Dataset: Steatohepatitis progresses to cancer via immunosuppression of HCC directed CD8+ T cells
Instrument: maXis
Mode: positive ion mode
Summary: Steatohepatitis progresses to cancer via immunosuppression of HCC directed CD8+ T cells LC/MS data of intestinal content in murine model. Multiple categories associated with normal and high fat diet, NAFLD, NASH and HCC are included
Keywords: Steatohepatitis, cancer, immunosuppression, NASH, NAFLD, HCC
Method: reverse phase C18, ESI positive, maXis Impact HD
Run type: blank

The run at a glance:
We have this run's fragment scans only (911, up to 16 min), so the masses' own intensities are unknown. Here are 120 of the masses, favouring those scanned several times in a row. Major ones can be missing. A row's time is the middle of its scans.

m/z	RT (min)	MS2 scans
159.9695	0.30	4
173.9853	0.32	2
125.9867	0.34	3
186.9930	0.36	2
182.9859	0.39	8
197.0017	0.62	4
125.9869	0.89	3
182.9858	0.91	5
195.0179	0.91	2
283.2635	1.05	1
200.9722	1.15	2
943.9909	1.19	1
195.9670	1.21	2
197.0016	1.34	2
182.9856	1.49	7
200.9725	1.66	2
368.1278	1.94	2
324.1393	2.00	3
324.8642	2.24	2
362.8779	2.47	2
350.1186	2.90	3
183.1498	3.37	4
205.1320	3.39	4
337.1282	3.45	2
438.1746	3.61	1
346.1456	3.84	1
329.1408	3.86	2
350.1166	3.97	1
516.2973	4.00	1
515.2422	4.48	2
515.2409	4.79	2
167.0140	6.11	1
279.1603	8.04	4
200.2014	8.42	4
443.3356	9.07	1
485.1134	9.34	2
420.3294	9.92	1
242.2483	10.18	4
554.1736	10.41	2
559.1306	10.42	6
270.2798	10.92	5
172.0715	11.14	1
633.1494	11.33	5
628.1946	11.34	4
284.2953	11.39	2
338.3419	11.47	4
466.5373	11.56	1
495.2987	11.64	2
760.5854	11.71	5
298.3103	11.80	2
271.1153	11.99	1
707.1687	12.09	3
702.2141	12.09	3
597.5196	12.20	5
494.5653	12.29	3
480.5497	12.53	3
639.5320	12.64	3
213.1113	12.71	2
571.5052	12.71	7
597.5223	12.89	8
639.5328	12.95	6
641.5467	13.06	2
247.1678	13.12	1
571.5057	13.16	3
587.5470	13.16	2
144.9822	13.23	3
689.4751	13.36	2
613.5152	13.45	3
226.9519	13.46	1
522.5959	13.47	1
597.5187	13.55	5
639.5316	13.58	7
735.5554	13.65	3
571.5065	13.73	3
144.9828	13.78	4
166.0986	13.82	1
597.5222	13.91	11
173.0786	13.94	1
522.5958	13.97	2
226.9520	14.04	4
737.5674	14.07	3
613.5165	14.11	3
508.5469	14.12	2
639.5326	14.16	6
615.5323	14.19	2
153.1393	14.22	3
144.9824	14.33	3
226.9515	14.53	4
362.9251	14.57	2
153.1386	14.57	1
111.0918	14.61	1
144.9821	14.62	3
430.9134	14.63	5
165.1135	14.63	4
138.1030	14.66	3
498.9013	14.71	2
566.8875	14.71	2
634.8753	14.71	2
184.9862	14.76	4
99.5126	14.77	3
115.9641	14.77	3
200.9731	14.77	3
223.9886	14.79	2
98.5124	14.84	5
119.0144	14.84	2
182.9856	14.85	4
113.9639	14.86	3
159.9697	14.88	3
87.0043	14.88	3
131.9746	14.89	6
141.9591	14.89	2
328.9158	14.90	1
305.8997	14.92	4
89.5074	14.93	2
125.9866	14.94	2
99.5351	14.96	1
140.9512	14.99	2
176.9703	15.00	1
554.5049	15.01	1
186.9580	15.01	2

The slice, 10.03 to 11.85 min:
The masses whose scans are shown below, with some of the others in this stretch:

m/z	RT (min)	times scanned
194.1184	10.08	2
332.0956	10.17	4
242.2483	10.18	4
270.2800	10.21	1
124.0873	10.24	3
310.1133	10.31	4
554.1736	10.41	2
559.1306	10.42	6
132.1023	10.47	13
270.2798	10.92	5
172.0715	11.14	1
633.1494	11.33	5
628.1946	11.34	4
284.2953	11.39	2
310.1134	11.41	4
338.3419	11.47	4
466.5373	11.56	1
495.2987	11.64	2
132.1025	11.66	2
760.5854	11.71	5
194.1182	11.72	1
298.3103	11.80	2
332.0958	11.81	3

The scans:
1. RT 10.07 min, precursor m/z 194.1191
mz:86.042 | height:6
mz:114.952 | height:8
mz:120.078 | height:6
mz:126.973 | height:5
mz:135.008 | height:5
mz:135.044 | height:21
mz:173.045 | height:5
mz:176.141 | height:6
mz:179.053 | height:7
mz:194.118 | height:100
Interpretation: Composition C11H16NO2+; not identified further. This scan alone may not settle the call.

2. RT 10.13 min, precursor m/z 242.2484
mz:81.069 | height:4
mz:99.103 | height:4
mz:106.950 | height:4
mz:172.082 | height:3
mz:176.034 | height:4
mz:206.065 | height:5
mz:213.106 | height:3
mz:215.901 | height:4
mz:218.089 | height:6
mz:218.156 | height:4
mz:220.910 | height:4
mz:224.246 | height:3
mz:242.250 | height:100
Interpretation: Best ion formula, uncertain: C15H32NO+. This scan alone may not settle the call.

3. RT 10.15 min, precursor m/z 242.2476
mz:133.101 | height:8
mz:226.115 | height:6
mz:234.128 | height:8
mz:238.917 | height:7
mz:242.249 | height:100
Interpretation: Best ion formula, uncertain: C15H32NO+. This scan alone may not settle the call.

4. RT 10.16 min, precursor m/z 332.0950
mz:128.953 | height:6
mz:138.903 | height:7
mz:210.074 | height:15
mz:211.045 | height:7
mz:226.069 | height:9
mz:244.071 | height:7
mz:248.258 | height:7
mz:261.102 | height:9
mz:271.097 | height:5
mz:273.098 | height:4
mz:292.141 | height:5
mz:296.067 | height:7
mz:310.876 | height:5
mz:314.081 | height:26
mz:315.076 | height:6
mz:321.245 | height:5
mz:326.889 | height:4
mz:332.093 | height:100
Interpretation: Best ion formula, uncertain: C11H19NNaO9+. This scan alone may not settle the call.

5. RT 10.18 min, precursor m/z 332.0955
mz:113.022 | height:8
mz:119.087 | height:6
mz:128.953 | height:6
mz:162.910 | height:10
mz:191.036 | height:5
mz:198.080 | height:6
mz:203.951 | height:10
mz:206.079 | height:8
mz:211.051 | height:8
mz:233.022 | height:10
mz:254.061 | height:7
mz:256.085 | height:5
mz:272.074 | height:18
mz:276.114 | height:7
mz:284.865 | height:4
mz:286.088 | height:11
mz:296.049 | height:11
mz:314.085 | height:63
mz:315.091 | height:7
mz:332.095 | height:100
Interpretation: Likely formula C11H19NO9 ([M+Na]+, ion C11H19NNaO9+). (p = 0.80).
Peak assignments: 332.095 = C11H19NNaO9+ (precursor); 314.085 = C11H17NNaO8+ loss of H2O; 286.088 = C10H17NNaO7+ loss of CH2O2; 272.074 = C9H15NNaO7+ loss of C2H4O2; 254.061 = C9H13NNaO6+ loss of C2H6O3; 206.079 = C9H13NNaO3+; 119.087 = C9H11+

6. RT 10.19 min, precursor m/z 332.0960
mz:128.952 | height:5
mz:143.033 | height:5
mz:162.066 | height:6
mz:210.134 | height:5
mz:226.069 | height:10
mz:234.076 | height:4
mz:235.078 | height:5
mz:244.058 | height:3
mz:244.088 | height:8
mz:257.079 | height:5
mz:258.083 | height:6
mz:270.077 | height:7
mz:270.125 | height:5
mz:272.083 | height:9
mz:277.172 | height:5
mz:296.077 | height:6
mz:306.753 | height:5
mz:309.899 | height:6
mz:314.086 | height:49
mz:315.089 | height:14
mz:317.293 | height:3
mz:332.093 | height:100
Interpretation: Likely formula C11H19NO9 ([M+Na]+, ion C11H19NNaO9+). (p = 0.71).
Peak assignments: 332.093 = C11H19NNaO9+ (precursor); 314.086 = C11H17NNaO8+ loss of H2O; 258.083 = C7H16NO9+ loss of C4H3Na; 235.078 = C7H16NaO7+ loss of C4H3NO2; 143.033 = C6H7O4+

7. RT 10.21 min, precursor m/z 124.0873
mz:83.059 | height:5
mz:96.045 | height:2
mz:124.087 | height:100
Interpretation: Best ion formula, uncertain: C6H10N3+. This scan alone may not settle the call. (p = 0.75).
Peak assignments: 124.087 = C6H10N3+ (precursor); 83.059 = C4H7N2+ loss of C2H3N

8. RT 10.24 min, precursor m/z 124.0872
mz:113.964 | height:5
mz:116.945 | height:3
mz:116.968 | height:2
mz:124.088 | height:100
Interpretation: Best ion formula, uncertain: C6H10N3+. This scan alone may not settle the call.

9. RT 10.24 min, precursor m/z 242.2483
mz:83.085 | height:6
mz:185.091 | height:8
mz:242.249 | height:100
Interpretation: Best ion formula, uncertain: C15H32NO+. This scan alone may not settle the call.

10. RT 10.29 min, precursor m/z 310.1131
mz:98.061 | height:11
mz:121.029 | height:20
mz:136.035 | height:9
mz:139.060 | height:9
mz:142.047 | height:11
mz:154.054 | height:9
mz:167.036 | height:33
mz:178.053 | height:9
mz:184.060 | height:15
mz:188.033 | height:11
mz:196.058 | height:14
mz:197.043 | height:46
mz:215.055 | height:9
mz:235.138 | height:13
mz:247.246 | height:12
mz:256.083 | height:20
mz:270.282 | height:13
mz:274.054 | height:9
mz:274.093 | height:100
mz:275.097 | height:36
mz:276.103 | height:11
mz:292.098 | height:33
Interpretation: Tentatively N-acetylneuraminate, CC(=O)NC1C(O)CC(O)(C(=O)O)OC1C(O)C(O)CO or a related isomer (C11H19NO9, [M+H]+). (p = 0.52).
Possible structures for C11H19NO9 [M+H]+ (probability): N-acetylneuraminate, CC(=O)NC1C(O)CC(O)(C(=O)O)OC1C(O)C(O)CO, p=24%; Aceneuramic acid, CC(=O)NC(C(O)CC(=O)C(=O)O)C(O)C(O)C(O)CO, p=22%; CC(=O)NC(C(O)C(O)CO)C1OC(O)(C(=O)O)CC1O, p=15%; CC(=O)NC1C(O)CC2(OC1C(O)C(O)CO)OC2(O)O, p=7%; O=CCNC1C(O)CC(O)(C(=O)O)OC1C(O)C(O)CO, p=5%; not listed, p=27%
Peak assignments: 274.093 = C11H16NO7+ loss of 2 H2O; 256.083 = C11H14NO6+ loss of 3 H2O; 215.055 = C9H11O6+; 197.043 = C9H9O5+; 196.058 = C9H10NO4+; 184.060 = C8H10NO4+; 139.060 = C4H11O5+; 121.029 = C7H5O2+; 98.061 = C5H8NO+

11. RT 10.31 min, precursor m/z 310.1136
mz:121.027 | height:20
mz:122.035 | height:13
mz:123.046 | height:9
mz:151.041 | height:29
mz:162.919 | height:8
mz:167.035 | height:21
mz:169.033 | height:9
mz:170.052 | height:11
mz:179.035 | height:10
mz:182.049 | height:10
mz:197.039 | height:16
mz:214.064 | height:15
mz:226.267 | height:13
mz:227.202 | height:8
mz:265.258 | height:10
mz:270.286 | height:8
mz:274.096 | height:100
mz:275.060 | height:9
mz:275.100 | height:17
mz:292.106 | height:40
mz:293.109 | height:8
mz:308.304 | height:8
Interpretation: Composition C11H20NO9+; not identified further.

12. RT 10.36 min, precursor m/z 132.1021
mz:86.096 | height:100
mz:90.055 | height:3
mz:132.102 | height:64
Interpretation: Likely formula C6H13NO2 ([M+H]+, ion C6H14NO2+). This scan alone may not settle the call. (p = 0.92).
Possible structures for C6H13NO2 [M+H]+ (probability): Leucine, CC(C)CC(N)C(=O)O, p=45%; Isoleucine, CCC(C)C(N)C(=O)O, p=7%; not listed, p=48%
Peak assignments: 132.102 = C6H14NO2+ (precursor); 86.096 = C5H12N+ loss of CH2O2

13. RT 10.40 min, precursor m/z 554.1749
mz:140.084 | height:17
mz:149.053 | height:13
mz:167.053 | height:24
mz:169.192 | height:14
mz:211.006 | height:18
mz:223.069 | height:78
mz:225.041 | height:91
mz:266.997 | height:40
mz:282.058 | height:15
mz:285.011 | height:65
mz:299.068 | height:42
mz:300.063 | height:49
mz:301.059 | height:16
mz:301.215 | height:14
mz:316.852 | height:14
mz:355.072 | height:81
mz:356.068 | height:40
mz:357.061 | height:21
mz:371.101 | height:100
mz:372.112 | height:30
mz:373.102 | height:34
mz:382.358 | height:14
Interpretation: Reads as siloxane background ion. This scan alone may not settle the call. (p = 0.93)

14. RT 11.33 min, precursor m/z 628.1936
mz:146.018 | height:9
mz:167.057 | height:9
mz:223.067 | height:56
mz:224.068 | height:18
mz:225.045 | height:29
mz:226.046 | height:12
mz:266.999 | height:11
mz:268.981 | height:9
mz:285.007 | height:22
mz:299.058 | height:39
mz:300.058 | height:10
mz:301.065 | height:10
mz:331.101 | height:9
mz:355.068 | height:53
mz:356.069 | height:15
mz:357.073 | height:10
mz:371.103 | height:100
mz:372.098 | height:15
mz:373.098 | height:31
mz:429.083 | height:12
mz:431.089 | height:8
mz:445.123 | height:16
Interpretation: Reads as siloxane background ion. (p = 0.95)

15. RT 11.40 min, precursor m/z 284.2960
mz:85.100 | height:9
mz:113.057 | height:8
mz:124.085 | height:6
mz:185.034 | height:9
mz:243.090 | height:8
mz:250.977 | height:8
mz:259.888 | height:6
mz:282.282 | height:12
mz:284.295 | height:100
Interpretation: Best ion formula, uncertain: C18H38NO+.

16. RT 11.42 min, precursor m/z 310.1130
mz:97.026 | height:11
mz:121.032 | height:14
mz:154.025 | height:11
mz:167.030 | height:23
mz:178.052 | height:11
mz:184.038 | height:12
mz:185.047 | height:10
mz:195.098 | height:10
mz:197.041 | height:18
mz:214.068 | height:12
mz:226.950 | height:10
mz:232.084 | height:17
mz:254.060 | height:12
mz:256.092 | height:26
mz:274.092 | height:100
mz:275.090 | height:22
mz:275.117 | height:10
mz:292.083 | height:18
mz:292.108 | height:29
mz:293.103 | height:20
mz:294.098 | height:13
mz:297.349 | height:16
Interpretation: Tentatively N-acetylneuraminate, CC(=O)NC1C(O)CC(O)(C(=O)O)OC1C(O)C(O)CO or a related isomer (C11H19NO9, [M+H]+).

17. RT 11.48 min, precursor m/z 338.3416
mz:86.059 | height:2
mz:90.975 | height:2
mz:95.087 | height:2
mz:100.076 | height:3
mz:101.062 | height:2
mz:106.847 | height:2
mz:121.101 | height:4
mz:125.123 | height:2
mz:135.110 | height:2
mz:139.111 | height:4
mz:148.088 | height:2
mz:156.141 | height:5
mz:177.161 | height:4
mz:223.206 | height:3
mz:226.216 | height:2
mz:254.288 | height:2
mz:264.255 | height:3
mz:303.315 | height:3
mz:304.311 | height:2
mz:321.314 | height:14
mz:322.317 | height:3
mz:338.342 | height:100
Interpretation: Best ion formula, uncertain: C22H44NO+.

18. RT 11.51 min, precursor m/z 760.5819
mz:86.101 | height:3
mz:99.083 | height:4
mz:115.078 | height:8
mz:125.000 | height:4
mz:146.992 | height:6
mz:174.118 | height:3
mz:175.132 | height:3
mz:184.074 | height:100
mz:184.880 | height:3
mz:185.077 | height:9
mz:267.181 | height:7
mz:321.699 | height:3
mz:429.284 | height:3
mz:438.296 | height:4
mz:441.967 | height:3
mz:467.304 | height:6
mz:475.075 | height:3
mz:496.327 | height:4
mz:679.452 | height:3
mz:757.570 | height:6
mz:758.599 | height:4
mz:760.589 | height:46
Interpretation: Lipid: PC 34:1 (C42H82NO8P, [M+H]+).

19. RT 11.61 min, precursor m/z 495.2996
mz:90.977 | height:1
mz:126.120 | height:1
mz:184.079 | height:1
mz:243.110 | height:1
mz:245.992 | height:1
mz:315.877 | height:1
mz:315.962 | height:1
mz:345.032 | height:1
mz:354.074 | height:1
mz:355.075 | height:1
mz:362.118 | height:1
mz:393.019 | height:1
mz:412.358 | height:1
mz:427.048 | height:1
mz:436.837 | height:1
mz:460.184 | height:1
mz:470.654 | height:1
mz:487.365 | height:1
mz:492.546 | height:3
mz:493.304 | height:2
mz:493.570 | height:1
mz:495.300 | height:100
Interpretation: Composition C29H45NaO3P+; not identified further. Another ion of the same compound would help confirm this.

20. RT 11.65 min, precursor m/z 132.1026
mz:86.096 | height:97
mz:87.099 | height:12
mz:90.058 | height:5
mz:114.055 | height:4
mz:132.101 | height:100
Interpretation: Likely formula C6H13NO2 ([M+H]+, ion C6H14NO2+). (p = 0.99).
Possible structures for C6H13NO2 [M+H]+ (probability): 2-(propylamino)propanoic acid, CCCNC(C)C(=O)O, p=7%; Leucine, CC(C)CC(N)C(=O)O, p=7%; not listed, p=86%
Peak assignments: 132.101 = C6H14NO2+ (precursor); 86.096 = C5H12N+ loss of CH2O2

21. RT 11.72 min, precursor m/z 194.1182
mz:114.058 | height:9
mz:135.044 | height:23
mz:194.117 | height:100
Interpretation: Best ion formula, uncertain: C11H16NO2+. This scan alone may not settle the call. (p = 0.82).
Peak assignments: 194.117 = C11H16NO2+ (precursor); 135.044 = C8H7O2+ loss of C3H9N

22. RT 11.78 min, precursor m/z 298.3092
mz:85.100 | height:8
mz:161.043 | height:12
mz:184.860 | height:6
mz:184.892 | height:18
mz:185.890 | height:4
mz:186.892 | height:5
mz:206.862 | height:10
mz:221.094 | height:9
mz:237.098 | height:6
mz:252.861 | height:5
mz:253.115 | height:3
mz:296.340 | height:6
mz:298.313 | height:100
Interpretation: Best ion formula, uncertain: C19H40NO+. This scan alone may not settle the call.

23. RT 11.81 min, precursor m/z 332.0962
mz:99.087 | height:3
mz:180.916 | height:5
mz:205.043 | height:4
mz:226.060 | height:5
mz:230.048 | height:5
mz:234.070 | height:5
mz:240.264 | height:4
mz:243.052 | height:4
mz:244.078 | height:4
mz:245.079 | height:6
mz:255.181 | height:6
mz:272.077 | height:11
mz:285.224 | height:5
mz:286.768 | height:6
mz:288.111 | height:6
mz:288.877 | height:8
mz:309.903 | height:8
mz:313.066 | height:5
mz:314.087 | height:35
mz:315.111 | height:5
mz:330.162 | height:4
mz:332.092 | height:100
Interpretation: Likely formula C11H19NO9 ([M+Na]+, ion C11H19NNaO9+).

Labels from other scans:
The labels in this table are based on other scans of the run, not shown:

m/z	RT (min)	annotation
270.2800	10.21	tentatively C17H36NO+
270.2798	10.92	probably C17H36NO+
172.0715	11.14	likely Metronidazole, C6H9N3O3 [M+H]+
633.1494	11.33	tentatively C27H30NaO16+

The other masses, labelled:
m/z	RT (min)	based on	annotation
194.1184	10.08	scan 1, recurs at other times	probably C11H16NO2+ (perhaps background, or a peak's tail)
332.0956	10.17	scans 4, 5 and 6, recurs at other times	probably C11H19NO9 [M+Na]+ (perhaps background, or a peak's tail)
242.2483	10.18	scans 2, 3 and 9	tentatively C15H32NO+
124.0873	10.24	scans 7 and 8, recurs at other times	tentatively C6H10N3+ (perhaps background, or a peak's tail)
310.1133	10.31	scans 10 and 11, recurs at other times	tentatively N-acetylneuraminate or an isomer, C11H19NO9 [M+H]+ (perhaps background, or a peak's tail)
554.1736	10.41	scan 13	probably a siloxane background ion
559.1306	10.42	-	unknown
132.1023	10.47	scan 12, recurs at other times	probably C6H13NO2 [M+H]+ (perhaps background, or a peak's tail)
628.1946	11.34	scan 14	probably a siloxane background ion
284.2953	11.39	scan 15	tentatively C18H38NO+
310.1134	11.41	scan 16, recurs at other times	tentatively N-acetylneuraminate or an isomer, C11H19NO9 [M+H]+ (perhaps background, or a peak's tail)
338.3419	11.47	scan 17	tentatively C22H44NO+
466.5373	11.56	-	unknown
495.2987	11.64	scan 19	probably C29H45NaO3P+
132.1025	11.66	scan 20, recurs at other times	probably C6H13NO2 [M+H]+ (perhaps background, or a peak's tail)
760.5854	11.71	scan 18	PC 34:1, C42H82NO8P [M+H]+
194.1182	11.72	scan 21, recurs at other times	tentatively C11H16NO2+ (perhaps background, or a peak's tail)
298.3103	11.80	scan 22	tentatively C19H40NO+
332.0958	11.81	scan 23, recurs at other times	probably C11H19NO9 [M+Na]+ (perhaps background, or a peak's tail)